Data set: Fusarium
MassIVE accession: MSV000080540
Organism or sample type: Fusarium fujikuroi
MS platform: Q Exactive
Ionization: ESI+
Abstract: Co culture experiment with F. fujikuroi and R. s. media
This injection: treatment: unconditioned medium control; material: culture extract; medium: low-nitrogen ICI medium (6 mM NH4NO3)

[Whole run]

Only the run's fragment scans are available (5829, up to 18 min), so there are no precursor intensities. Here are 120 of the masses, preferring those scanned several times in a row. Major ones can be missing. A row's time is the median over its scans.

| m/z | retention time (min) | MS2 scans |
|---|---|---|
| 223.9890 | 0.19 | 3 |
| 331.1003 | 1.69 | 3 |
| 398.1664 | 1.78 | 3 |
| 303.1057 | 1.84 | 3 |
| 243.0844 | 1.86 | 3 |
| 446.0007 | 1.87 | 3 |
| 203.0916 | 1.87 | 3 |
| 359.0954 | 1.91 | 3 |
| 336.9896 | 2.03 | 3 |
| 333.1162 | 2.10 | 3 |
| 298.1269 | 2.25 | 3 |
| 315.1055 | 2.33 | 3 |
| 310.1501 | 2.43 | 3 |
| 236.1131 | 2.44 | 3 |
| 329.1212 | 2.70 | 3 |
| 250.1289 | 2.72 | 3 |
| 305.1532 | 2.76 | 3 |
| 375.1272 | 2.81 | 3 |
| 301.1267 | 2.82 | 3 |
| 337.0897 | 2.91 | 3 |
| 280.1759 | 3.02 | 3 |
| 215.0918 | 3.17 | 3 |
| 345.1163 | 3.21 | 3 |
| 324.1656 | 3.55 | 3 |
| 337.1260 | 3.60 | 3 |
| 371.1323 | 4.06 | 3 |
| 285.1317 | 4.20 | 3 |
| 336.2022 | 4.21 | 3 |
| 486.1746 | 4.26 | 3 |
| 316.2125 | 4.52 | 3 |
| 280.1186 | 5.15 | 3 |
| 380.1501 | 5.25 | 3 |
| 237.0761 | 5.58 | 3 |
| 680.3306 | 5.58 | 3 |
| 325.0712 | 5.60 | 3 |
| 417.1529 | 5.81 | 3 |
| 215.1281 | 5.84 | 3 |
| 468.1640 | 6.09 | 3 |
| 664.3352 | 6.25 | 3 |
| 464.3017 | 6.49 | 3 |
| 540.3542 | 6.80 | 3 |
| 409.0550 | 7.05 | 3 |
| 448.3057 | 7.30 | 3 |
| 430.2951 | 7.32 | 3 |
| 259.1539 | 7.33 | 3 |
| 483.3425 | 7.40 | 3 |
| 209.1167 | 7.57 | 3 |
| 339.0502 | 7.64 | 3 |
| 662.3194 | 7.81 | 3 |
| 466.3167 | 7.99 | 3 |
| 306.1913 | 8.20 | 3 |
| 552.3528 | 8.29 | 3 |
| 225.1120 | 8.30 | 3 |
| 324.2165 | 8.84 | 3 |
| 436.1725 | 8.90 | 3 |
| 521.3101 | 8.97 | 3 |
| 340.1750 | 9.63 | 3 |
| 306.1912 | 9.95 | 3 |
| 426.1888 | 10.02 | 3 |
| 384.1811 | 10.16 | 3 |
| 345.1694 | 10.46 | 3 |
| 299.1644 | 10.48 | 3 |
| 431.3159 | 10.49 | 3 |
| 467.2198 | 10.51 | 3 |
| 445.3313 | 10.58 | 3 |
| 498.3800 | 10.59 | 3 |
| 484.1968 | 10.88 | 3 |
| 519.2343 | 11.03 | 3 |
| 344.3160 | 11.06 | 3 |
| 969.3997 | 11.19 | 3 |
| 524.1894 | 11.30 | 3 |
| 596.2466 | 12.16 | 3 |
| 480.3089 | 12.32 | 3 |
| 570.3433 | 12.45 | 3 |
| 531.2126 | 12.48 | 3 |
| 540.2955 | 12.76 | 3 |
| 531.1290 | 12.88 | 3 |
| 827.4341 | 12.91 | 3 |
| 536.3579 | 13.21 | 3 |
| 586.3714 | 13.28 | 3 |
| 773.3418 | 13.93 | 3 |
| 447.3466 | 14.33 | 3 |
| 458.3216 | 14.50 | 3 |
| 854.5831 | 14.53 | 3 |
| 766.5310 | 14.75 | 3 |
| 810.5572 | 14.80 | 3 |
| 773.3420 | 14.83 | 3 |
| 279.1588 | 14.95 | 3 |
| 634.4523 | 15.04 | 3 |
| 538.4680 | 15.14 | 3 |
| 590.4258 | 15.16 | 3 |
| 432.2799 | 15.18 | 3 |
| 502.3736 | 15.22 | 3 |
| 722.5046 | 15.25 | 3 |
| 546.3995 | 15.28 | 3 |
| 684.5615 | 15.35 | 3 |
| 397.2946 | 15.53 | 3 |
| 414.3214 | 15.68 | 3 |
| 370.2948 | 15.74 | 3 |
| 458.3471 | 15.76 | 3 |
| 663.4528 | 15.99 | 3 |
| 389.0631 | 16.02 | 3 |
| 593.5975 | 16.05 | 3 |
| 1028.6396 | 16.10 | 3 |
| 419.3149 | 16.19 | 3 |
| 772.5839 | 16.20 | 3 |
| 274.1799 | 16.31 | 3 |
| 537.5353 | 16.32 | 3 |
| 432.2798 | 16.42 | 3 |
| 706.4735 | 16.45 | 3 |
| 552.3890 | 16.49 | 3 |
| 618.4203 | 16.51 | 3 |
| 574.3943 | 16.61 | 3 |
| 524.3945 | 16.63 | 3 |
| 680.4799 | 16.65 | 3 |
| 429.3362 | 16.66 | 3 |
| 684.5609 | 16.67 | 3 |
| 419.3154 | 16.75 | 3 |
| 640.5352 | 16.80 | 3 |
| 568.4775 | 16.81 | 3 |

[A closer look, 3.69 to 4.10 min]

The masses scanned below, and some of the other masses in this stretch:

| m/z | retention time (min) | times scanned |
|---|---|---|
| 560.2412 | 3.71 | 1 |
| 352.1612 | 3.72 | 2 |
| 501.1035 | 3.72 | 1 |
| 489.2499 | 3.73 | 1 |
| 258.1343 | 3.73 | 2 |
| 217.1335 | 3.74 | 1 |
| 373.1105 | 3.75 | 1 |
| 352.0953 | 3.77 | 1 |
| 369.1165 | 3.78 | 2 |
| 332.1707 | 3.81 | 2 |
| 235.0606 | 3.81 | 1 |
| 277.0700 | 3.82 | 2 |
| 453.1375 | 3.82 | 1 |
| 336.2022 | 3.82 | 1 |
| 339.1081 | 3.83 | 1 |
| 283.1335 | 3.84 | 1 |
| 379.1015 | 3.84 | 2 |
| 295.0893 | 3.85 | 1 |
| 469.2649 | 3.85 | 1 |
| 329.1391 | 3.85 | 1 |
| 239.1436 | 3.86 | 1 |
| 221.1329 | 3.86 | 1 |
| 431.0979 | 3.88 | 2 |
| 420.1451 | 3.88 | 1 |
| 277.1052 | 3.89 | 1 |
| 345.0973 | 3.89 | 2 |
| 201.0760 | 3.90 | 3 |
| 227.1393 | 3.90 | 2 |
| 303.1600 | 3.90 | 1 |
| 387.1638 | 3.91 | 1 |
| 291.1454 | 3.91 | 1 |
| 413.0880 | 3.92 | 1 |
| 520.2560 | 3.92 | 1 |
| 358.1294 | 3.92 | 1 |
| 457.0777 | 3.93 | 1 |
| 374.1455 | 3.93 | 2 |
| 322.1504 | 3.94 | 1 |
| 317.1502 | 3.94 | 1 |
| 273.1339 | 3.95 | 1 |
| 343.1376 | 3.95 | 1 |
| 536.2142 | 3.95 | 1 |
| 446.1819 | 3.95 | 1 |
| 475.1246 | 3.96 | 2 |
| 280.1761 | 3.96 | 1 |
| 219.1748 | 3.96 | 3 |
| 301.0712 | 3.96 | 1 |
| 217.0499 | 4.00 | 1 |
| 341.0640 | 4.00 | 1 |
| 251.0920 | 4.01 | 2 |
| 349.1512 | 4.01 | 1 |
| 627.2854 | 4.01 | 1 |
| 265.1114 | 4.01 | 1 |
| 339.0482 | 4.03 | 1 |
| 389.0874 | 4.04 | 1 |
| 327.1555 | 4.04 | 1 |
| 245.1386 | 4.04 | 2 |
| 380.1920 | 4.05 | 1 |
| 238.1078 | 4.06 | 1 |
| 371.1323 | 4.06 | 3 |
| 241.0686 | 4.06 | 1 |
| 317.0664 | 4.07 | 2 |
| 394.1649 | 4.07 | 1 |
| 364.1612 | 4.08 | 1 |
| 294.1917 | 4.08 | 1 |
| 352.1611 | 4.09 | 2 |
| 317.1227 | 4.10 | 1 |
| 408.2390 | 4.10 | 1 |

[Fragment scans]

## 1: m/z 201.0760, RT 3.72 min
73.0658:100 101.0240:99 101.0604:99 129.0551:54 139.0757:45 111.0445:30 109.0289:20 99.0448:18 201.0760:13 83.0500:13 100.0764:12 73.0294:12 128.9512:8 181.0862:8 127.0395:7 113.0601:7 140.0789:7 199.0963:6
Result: Ion formula probably C9H13O5+.
Assigned peaks:
- 73.0294: C3H5O2+ (C6H8O3 lost)
- 73.0658: C4H9O+ (C5H4O4 lost)
- 83.0500: C5H7O+ (C4H6O4 lost)
- 99.0448: C5H7O2+ (C4H6O3 lost)
- 101.0240: C4H5O3+ (C5H8O2 lost)
- 101.0604: C5H9O2+ (C4H4O3 lost)
- 109.0289: C6H5O2+ (C3H8O3 lost)
- 111.0445: C6H7O2+ (C3H6O3 lost)
- 113.0601: C6H9O2+ (C3H4O3 lost)
- 127.0395: C6H7O3+ (C3H6O2 lost)
- 129.0551: C6H9O3+ (C3H4O2 lost)
- 139.0757: C8H11O2+ (CH2O3 lost)
- 201.0760: C9H13O5+ (precursor)

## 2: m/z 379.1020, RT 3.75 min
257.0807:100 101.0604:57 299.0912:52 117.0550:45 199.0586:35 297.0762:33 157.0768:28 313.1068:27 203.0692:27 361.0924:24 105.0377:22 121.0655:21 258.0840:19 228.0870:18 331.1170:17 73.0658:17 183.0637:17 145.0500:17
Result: Neutral losses: H2O to 361.0924. Fragments with one fitting formula: 157.0768 C10H9N2+, 121.0655 C8H9O+, 117.0550 C5H9O3+, 101.0604 C5H9O2+, 73.0658 C4H9O+.

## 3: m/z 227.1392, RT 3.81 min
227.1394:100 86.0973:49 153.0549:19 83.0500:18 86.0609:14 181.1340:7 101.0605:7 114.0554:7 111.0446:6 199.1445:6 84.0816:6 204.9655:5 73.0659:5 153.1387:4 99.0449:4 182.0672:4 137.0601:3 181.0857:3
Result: C11H19N2O3+; most likely C11H18N2O3 as [M+H]+. No structure assigned.
Candidates for C11H18N2O3 [M+H]+, with the chance of each:
- CCC(C)C1NC(=O)C2C(O)CCN2C1=O (10%)
- CCC(C)C1NC(=O)C2CCC(O)N2C1=O (3%)
- none of these (87%)
Assigned peaks:
- 73.0659: C4H9O+ (C7H10N2O2 lost)
- 83.0500: C5H7O+ (C6H12N2O2 lost)
- 84.0816: C5H10N+ (C6H9NO3 lost)
- 86.0609: C4H8NO+ (C7H11NO2 lost)
- 86.0973: C5H12N+ (C6H7NO3 lost)
- 99.0449: C5H7O2+ (C6H12N2O lost)
- 101.0605: C5H9O2+ (C6H10N2O lost)
- 111.0446: C6H7O2+ (C5H12N2O lost)
- 114.0554: C5H8NO2+ (C6H11NO lost)
- 137.0601: C8H9O2+ (C3H10N2O lost)
- 153.0549: C8H9O3+ (C3H10N2 lost)
- 153.1387: C9H17N2+ (C2H2O3 lost)
- 181.0857: C10H13O3+ (CH6N2 lost)
- 181.1340: C10H17N2O+ (CH2O2 lost)
- 199.1445: C10H19N2O2+ (CO lost)
- 227.1394: C11H19N2O3+ (precursor)

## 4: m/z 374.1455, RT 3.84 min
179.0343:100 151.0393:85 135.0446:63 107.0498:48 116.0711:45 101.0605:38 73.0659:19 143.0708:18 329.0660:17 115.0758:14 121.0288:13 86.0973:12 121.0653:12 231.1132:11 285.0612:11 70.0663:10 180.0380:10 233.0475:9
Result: Fragments with one fitting formula: 143.0708 C7H11O3+, 121.0653 C8H9O+, 116.0711 C5H10NO2+, 115.0758 C6H11O2+, 107.0498 C7H7O+, 101.0605 C5H9O2+, 86.0973 C5H12N+. Tentative formulas, best first: C16H24NO9+, score 0.37.

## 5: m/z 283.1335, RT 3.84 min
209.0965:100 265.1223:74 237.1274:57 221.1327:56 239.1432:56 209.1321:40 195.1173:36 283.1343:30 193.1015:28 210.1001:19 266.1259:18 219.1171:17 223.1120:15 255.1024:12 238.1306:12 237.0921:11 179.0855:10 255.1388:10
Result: The ion is C18H19O3+.
Assigned peaks:
- 179.0855: C14H11+ (C4H8O3 lost)
- 193.1015: C15H13+ (C3H6O3 lost)
- 195.1173: C15H15+ (C3H4O3 lost)
- 209.0965: C15H13O+ (C3H6O2 lost)
- 209.1321: C16H17+ (C2H2O3 lost)
- 219.1171: C17H15+ (CH2O2 + H2O lost)
- 221.1327: C17H17+ (CH2O3 lost)
- 223.1120: C16H15O+ (C2H4O2 lost)
- 237.0921: C16H13O2+ (C2H6O lost)
- 237.1274: C17H17O+ (CH2O2 lost)
- 239.1432: C17H19O+ (CO2 lost)
- 255.1024: C16H15O3+ (C2H4 lost)
- 255.1388: C17H19O2+ (CO lost)
- 265.1223: C18H17O2+ (H2O lost)
- 283.1343: C18H19O3+ (precursor)

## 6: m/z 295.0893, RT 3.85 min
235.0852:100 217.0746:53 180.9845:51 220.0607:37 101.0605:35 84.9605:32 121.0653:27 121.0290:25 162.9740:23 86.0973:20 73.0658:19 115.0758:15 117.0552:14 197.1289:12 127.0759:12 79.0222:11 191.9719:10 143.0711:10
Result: Fragments with one fitting formula: 143.0711 C7H11O3+, 127.0759 C7H11O2+, 117.0552 C5H9O3+, 115.0758 C6H11O2+, 101.0605 C5H9O2+, 86.0973 C5H12N+, 73.0658 C4H9O+.

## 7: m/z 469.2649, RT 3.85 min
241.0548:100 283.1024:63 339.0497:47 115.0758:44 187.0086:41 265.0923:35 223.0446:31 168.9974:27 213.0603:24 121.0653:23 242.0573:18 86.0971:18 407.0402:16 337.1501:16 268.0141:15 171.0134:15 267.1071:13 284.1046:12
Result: Fragments with one fitting formula: 121.0653 C8H9O+, 115.0758 C6H11O2+, 86.0971 C5H12N+.

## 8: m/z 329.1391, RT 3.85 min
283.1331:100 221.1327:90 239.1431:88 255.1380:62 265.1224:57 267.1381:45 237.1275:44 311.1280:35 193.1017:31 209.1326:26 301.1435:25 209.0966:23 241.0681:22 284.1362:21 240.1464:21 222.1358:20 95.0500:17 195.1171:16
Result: Precursor ion composition C19H21O5+; no structure assigned.
Assigned peaks:
- 95.0500: C6H7O+
- 193.1017: C15H13+ (C4H8O5 lost)
- 195.1171: C15H15+ (C4H6O5 lost)
- 209.0966: C15H13O+ (C4H8O4 lost)
- 209.1326: C16H17+ (C3H4O5 lost)
- 221.1327: C17H17+ (C2H4O5 lost)
- 237.1275: C17H17O+ (C2H4O4 lost)
- 239.1431: C17H19O+ (C2H2O4 lost)
- 255.1380: C17H19O2+ (C2H2O3 lost)
- 265.1224: C18H17O2+ (CH2O2 + H2O lost)
- 267.1381: C18H19O2+ (CH2O3 lost)
- 283.1331: C18H19O3+ (CH2O2 lost)
- 301.1435: C18H21O4+ (CO lost)
- 311.1280: C19H19O4+ (H2O lost)

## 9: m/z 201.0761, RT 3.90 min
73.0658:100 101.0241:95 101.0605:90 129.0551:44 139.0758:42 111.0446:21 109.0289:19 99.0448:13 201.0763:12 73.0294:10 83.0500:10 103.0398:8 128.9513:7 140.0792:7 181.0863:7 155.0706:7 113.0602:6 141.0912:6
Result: Ion formula probably C9H13O5+.
Assigned peaks:
- 73.0294: C3H5O2+ (C6H8O3 lost)
- 73.0658: C4H9O+ (C5H4O4 lost)
- 83.0500: C5H7O+ (C4H6O4 lost)
- 99.0448: C5H7O2+ (C4H6O3 lost)
- 101.0241: C4H5O3+ (C5H8O2 lost)
- 101.0605: C5H9O2+ (C4H4O3 lost)
- 103.0398: C4H7O3+ (C5H6O2 lost)
- 109.0289: C6H5O2+ (C3H8O3 lost)
- 111.0446: C6H7O2+ (C3H6O3 lost)
- 113.0602: C6H9O2+ (C3H4O3 lost)
- 129.0551: C6H9O3+ (C3H4O2 lost)
- 139.0758: C8H11O2+ (CH2O3 lost)
- 155.0706: C8H11O3+ (CH2O2 lost)
- 201.0763: C9H13O5+ (precursor)

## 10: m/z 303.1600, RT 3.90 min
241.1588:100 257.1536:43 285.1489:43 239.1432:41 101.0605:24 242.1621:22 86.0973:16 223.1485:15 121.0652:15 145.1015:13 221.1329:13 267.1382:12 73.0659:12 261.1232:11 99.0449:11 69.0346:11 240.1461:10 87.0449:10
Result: Fragments with one fitting formula: 145.1015 C11H13+, 121.0652 C8H9O+, 101.0605 C5H9O2+, 99.0449 C5H7O2+, 87.0449 C4H7O2+, 86.0973 C5H12N+.

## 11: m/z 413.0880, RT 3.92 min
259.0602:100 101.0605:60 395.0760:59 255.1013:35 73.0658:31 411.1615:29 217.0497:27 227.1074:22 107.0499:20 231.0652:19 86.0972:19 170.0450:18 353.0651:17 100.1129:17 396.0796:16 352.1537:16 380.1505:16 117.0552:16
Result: Fragments with one fitting formula: 117.0552 C5H9O3+, 107.0499 C7H7O+, 101.0605 C5H9O2+, 100.1129 C6H14N+, 86.0972 C5H12N+, 73.0658 C4H9O+.

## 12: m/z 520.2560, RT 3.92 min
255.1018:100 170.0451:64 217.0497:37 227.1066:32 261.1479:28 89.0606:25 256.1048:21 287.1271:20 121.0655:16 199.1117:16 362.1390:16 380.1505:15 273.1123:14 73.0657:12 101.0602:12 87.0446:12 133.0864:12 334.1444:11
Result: Fragments with one fitting formula: 133.0864 C6H13O3+, 121.0655 C8H9O+, 101.0602 C5H9O2+, 89.0606 C4H9O2+, 87.0446 C4H7O2+, 73.0657 C4H9O+.

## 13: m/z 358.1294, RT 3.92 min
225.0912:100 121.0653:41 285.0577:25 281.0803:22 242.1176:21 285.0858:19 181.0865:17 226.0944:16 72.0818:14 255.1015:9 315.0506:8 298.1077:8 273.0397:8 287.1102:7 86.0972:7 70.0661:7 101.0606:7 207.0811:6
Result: Fragments with one fitting formula: 121.0653 C8H9O+, 101.0606 C5H9O2+, 86.0972 C5H12N+, 70.0661 C4H8N+. Tentative formulas, best first: C19H20NO6+, score 0.40.

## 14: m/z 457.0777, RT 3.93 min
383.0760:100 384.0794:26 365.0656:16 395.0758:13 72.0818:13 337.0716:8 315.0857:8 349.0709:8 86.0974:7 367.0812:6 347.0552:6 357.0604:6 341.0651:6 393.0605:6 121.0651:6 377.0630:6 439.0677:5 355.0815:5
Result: Fragments with one fitting formula: 121.0651 C8H9O+, 86.0974 C5H12N+, 72.0818 C4H10N+.

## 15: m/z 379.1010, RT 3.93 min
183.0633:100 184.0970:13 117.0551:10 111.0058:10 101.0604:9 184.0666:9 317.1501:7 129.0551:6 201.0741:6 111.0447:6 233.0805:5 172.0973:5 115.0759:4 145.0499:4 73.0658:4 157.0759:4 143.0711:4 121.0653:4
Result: Fragments with one fitting formula: 129.0551 C6H9O3+, 117.0551 C5H9O3+, 111.0447 C6H7O2+, 101.0604 C5H9O2+.

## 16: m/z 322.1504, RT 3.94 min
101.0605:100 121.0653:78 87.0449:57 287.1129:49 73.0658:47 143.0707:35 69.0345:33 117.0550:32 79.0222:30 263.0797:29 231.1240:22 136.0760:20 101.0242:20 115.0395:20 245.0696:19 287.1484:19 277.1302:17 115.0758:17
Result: Neutral losses: CH3NO to 277.1302. Fragments with one fitting formula: 143.0707 C7H11O3+, 121.0653 C8H9O+, 117.0550 C5H9O3+, 115.0758 C6H11O2+, 115.0395 C5H7O3+, 101.0605 C5H9O2+, 101.0242 C4H5O3+, 87.0449 C4H7O2+, 73.0658 C4H9O+. Tentative formulas, best first: C13H24NO8+, score 0.26.

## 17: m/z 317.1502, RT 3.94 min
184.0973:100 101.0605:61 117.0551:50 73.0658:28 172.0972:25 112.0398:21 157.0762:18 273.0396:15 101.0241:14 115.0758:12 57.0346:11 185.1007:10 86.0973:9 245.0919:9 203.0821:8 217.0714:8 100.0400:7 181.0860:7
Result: Fragments with one fitting formula: 157.0762 C10H9N2+, 117.0551 C5H9O3+, 115.0758 C6H11O2+, 112.0398 C5H6NO2+, 101.0605 C5H9O2+, 101.0241 C4H5O3+, 100.0400 C4H6NO2+, 86.0973 C5H12N+, 73.0658 C4H9O+. Tentative formulas, best first: C17H21N2O4+, score 0.22.

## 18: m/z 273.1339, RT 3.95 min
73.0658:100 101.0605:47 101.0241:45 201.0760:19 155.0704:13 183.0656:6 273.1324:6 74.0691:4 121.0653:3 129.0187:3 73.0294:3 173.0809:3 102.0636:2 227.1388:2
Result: Tentative formulas, best first: C13H21O6+, score 0.63. If right, neutral C13H20O6, [M+H]+. Under C13H21O6+: fragment formulas: 201.0760 C9H13O5+, 183.0656 C9H11O4+, 155.0704 C8H11O3+, 101.0605 C5H9O2+, 101.0241 C4H5O3+, 73.0658 C4H9O+.

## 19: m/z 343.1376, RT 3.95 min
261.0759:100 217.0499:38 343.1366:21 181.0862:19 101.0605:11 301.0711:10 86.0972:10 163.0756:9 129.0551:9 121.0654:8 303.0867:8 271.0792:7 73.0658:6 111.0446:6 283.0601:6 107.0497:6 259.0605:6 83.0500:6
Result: Neutral losses: C6H10O5 to 181.0862. Fragments with one fitting formula: 129.0551 C6H9O3+, 121.0654 C8H9O+, 111.0446 C6H7O2+, 107.0497 C7H7O+, 101.0605 C5H9O2+, 86.0972 C5H12N+, 83.0500 C5H7O+, 73.0658 C4H9O+.

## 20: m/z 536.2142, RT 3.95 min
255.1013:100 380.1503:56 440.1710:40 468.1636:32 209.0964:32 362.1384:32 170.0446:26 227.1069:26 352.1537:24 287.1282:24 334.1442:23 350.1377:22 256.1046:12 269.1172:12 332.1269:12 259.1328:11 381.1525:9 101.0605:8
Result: Fragments with one fitting formula: 101.0605 C5H9O2+.

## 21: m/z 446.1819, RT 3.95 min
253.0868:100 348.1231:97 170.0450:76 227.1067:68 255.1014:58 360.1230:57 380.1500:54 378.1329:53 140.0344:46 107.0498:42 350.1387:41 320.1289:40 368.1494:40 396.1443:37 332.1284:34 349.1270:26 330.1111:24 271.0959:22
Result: Likely calcium adduct ion: CaC17H32N3O8+.

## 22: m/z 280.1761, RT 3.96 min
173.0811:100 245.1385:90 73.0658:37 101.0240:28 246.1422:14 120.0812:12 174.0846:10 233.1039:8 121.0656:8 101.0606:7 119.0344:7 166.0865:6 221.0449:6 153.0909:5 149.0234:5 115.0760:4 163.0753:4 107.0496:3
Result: Fragments with one fitting formula: 101.0606 C5H9O2+, 73.0658 C4H9O+. Tentative formulas, best first: C12H26NO6+, score 0.31.

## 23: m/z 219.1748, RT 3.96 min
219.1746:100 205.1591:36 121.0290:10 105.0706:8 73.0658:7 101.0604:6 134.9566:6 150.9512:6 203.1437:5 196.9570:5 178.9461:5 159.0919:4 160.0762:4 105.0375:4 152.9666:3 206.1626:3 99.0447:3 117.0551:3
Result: Ion formula probably C15H23O+.
Assigned peaks:
- 73.0658: C4H9O+ (C11H14 lost)
- 105.0706: C8H9+ (C7H14O lost)
- 203.1437: C14H19O+ (CH4 lost)
- 205.1591: C14H21O+ (CH2 lost)
- 219.1746: C15H23O+ (precursor)

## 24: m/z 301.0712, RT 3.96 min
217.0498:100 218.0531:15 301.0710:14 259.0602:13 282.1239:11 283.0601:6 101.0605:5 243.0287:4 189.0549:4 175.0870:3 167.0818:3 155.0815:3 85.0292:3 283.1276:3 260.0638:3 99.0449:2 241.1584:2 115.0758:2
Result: Ion formula probably C16H13O6+.
Assigned peaks:
- 217.0498: C12H9O4+ (C4H4O2 lost)
- 243.0287: C13H7O5+ (C3H6O lost)
- 259.0602: C14H11O5+ (C2H2O lost)
- 283.0601: C16H11O5+ (H2O lost)
- 301.0710: C16H13O6+ (precursor)

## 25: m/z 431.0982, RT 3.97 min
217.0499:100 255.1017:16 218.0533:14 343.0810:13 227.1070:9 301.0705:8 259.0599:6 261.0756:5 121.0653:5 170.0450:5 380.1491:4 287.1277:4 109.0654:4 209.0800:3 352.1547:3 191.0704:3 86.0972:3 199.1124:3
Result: Fragments with one fitting formula: 121.0653 C8H9O+. Tentative formulas, best first: C22H15N4O6+, score 0.11.

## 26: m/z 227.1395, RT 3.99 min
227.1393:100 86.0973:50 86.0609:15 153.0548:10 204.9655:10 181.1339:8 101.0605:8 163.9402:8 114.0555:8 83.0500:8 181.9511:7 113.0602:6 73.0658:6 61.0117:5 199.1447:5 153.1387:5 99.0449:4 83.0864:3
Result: C11H19N2O3+; most likely C11H18N2O3 as [M+H]+. No structure assigned. Likely class: Carboxylic acids and derivatives.
Candidates for C11H18N2O3 [M+H]+, with the chance of each:
- CCC(C)C1NC(=O)C2C(O)CCN2C1=O (10%)
- CCC(C)C1NC(=O)C2CCC(O)N2C1=O (3%)
- none of these (87%)
Assigned peaks:
- 73.0658: C4H9O+ (C7H10N2O2 lost)
- 83.0500: C5H7O+ (C6H12N2O2 lost)
- 83.0864: C6H11+ (C5H8N2O3 lost)
- 86.0609: C4H8NO+ (C7H11NO2 lost)
- 86.0973: C5H12N+ (C6H7NO3 lost)
- 99.0449: C5H7O2+ (C6H12N2O lost)
- 101.0605: C5H9O2+ (C6H10N2O lost)
- 113.0602: C6H9O2+ (C5H10N2O lost)
- 114.0555: C5H8NO2+ (C6H11NO lost)
- 153.0548: C8H9O3+ (C3H10N2 lost)
- 153.1387: C9H17N2+ (C2H2O3 lost)
- 181.1339: C10H17N2O+ (CH2O2 lost)
- 199.1447: C10H19N2O2+ (CO lost)
- 227.1393: C11H19N2O3+ (precursor)

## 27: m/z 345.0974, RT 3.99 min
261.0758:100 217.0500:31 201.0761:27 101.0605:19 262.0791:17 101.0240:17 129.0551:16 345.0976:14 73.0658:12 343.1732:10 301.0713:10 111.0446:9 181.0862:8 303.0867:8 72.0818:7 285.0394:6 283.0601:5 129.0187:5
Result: C18H17O7+; most likely C18H16O7 as [M+H]+. No structure assigned. This scan alone may not settle the call.
Assigned peaks:
- 73.0658: C4H9O+
- 101.0240: C4H5O3+
- 101.0605: C5H9O2+
- 111.0446: C6H7O2+
- 129.0187: C5H5O4+
- 129.0551: C6H9O3+
- 181.0862: C10H13O3+ (C8H4O4 lost)
- 217.0500: C12H9O4+ (C6H8O3 lost)
- 261.0758: C14H13O5+ (C4H4O2 lost)
- 283.0601: C16H11O5+ (C2H6O2 lost)
- 285.0394: C15H9O6+ (C3H8O lost)
- 301.0713: C16H13O6+ (C2H4O lost)
- 303.0867: C16H15O6+ (C2H2O lost)
- 345.0976: C18H17O7+ (precursor)

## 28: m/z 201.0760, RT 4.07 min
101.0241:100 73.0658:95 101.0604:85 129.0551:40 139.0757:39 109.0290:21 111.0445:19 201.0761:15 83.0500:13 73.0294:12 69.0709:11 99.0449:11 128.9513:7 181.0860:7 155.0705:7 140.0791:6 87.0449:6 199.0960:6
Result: Ion formula probably C9H13O5+.
Assigned peaks:
- 69.0709: C5H9+ (C4H4O5 lost)
- 73.0294: C3H5O2+ (C6H8O3 lost)
- 73.0658: C4H9O+ (C5H4O4 lost)
- 83.0500: C5H7O+ (C4H6O4 lost)
- 87.0449: C4H7O2+ (C5H6O3 lost)
- 99.0449: C5H7O2+ (C4H6O3 lost)
- 101.0241: C4H5O3+ (C5H8O2 lost)
- 101.0604: C5H9O2+ (C4H4O3 lost)
- 109.0290: C6H5O2+ (C3H8O3 lost)
- 111.0445: C6H7O2+ (C3H6O3 lost)
- 129.0551: C6H9O3+ (C3H4O2 lost)
- 139.0757: C8H11O2+ (CH2O3 lost)
- 155.0705: C8H11O3+ (CH2O2 lost)
- 201.0761: C9H13O5+ (precursor)

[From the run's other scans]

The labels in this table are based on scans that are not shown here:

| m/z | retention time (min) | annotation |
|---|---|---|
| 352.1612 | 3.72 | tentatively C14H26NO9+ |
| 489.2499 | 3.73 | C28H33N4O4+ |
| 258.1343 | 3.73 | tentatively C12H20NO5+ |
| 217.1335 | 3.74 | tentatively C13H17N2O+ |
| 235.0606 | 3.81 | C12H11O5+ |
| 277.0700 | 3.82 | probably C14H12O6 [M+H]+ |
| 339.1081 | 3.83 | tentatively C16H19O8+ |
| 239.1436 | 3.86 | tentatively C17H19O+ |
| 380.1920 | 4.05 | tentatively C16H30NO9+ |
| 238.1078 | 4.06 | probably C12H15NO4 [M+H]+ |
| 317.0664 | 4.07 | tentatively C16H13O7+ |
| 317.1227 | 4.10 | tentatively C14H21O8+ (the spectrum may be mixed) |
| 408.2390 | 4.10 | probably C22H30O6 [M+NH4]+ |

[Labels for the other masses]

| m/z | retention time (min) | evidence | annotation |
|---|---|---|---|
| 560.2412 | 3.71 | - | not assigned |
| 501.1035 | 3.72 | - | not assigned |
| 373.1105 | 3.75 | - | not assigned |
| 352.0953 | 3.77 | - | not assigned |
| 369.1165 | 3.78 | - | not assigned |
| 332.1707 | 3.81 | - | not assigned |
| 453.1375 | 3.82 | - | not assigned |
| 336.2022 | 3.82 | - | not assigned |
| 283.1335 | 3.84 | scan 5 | C18H19O3+ |
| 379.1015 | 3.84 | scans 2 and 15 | not assigned |
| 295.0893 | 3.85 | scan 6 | not assigned |
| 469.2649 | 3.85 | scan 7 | not assigned |
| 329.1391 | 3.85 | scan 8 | C19H21O5+ |
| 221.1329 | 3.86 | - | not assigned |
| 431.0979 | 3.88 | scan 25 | not assigned |
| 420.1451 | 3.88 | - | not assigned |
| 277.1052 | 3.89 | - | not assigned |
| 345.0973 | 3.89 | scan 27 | probably C18H16O7 [M+H]+ |
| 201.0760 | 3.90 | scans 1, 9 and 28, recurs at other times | tentatively C9H13O5+ (perhaps background, or a peak's tail) |
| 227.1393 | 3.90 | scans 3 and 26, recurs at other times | probably C11H18N2O3 [M+H]+ (perhaps background, or a peak's tail) |
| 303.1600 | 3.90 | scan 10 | not assigned |
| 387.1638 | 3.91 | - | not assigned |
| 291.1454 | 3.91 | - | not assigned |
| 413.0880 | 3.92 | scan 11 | not assigned |
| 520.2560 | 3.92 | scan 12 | not assigned |
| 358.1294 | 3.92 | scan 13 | not assigned |
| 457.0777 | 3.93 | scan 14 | not assigned |
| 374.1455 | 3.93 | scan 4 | not assigned |
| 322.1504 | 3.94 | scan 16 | not assigned |
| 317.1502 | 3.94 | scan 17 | not assigned |
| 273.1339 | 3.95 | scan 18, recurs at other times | not assigned (perhaps background, or a peak's tail) |
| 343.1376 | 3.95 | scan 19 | not assigned |
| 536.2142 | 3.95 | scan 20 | not assigned |
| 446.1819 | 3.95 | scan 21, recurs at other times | probably a calcium adduct ion (perhaps background, or a peak's tail) |
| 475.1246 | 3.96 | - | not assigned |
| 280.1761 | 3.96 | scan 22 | not assigned |
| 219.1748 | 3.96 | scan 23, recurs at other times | tentatively C15H23O+ (perhaps background, or a peak's tail) |
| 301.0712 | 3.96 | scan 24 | tentatively C16H13O6+ |
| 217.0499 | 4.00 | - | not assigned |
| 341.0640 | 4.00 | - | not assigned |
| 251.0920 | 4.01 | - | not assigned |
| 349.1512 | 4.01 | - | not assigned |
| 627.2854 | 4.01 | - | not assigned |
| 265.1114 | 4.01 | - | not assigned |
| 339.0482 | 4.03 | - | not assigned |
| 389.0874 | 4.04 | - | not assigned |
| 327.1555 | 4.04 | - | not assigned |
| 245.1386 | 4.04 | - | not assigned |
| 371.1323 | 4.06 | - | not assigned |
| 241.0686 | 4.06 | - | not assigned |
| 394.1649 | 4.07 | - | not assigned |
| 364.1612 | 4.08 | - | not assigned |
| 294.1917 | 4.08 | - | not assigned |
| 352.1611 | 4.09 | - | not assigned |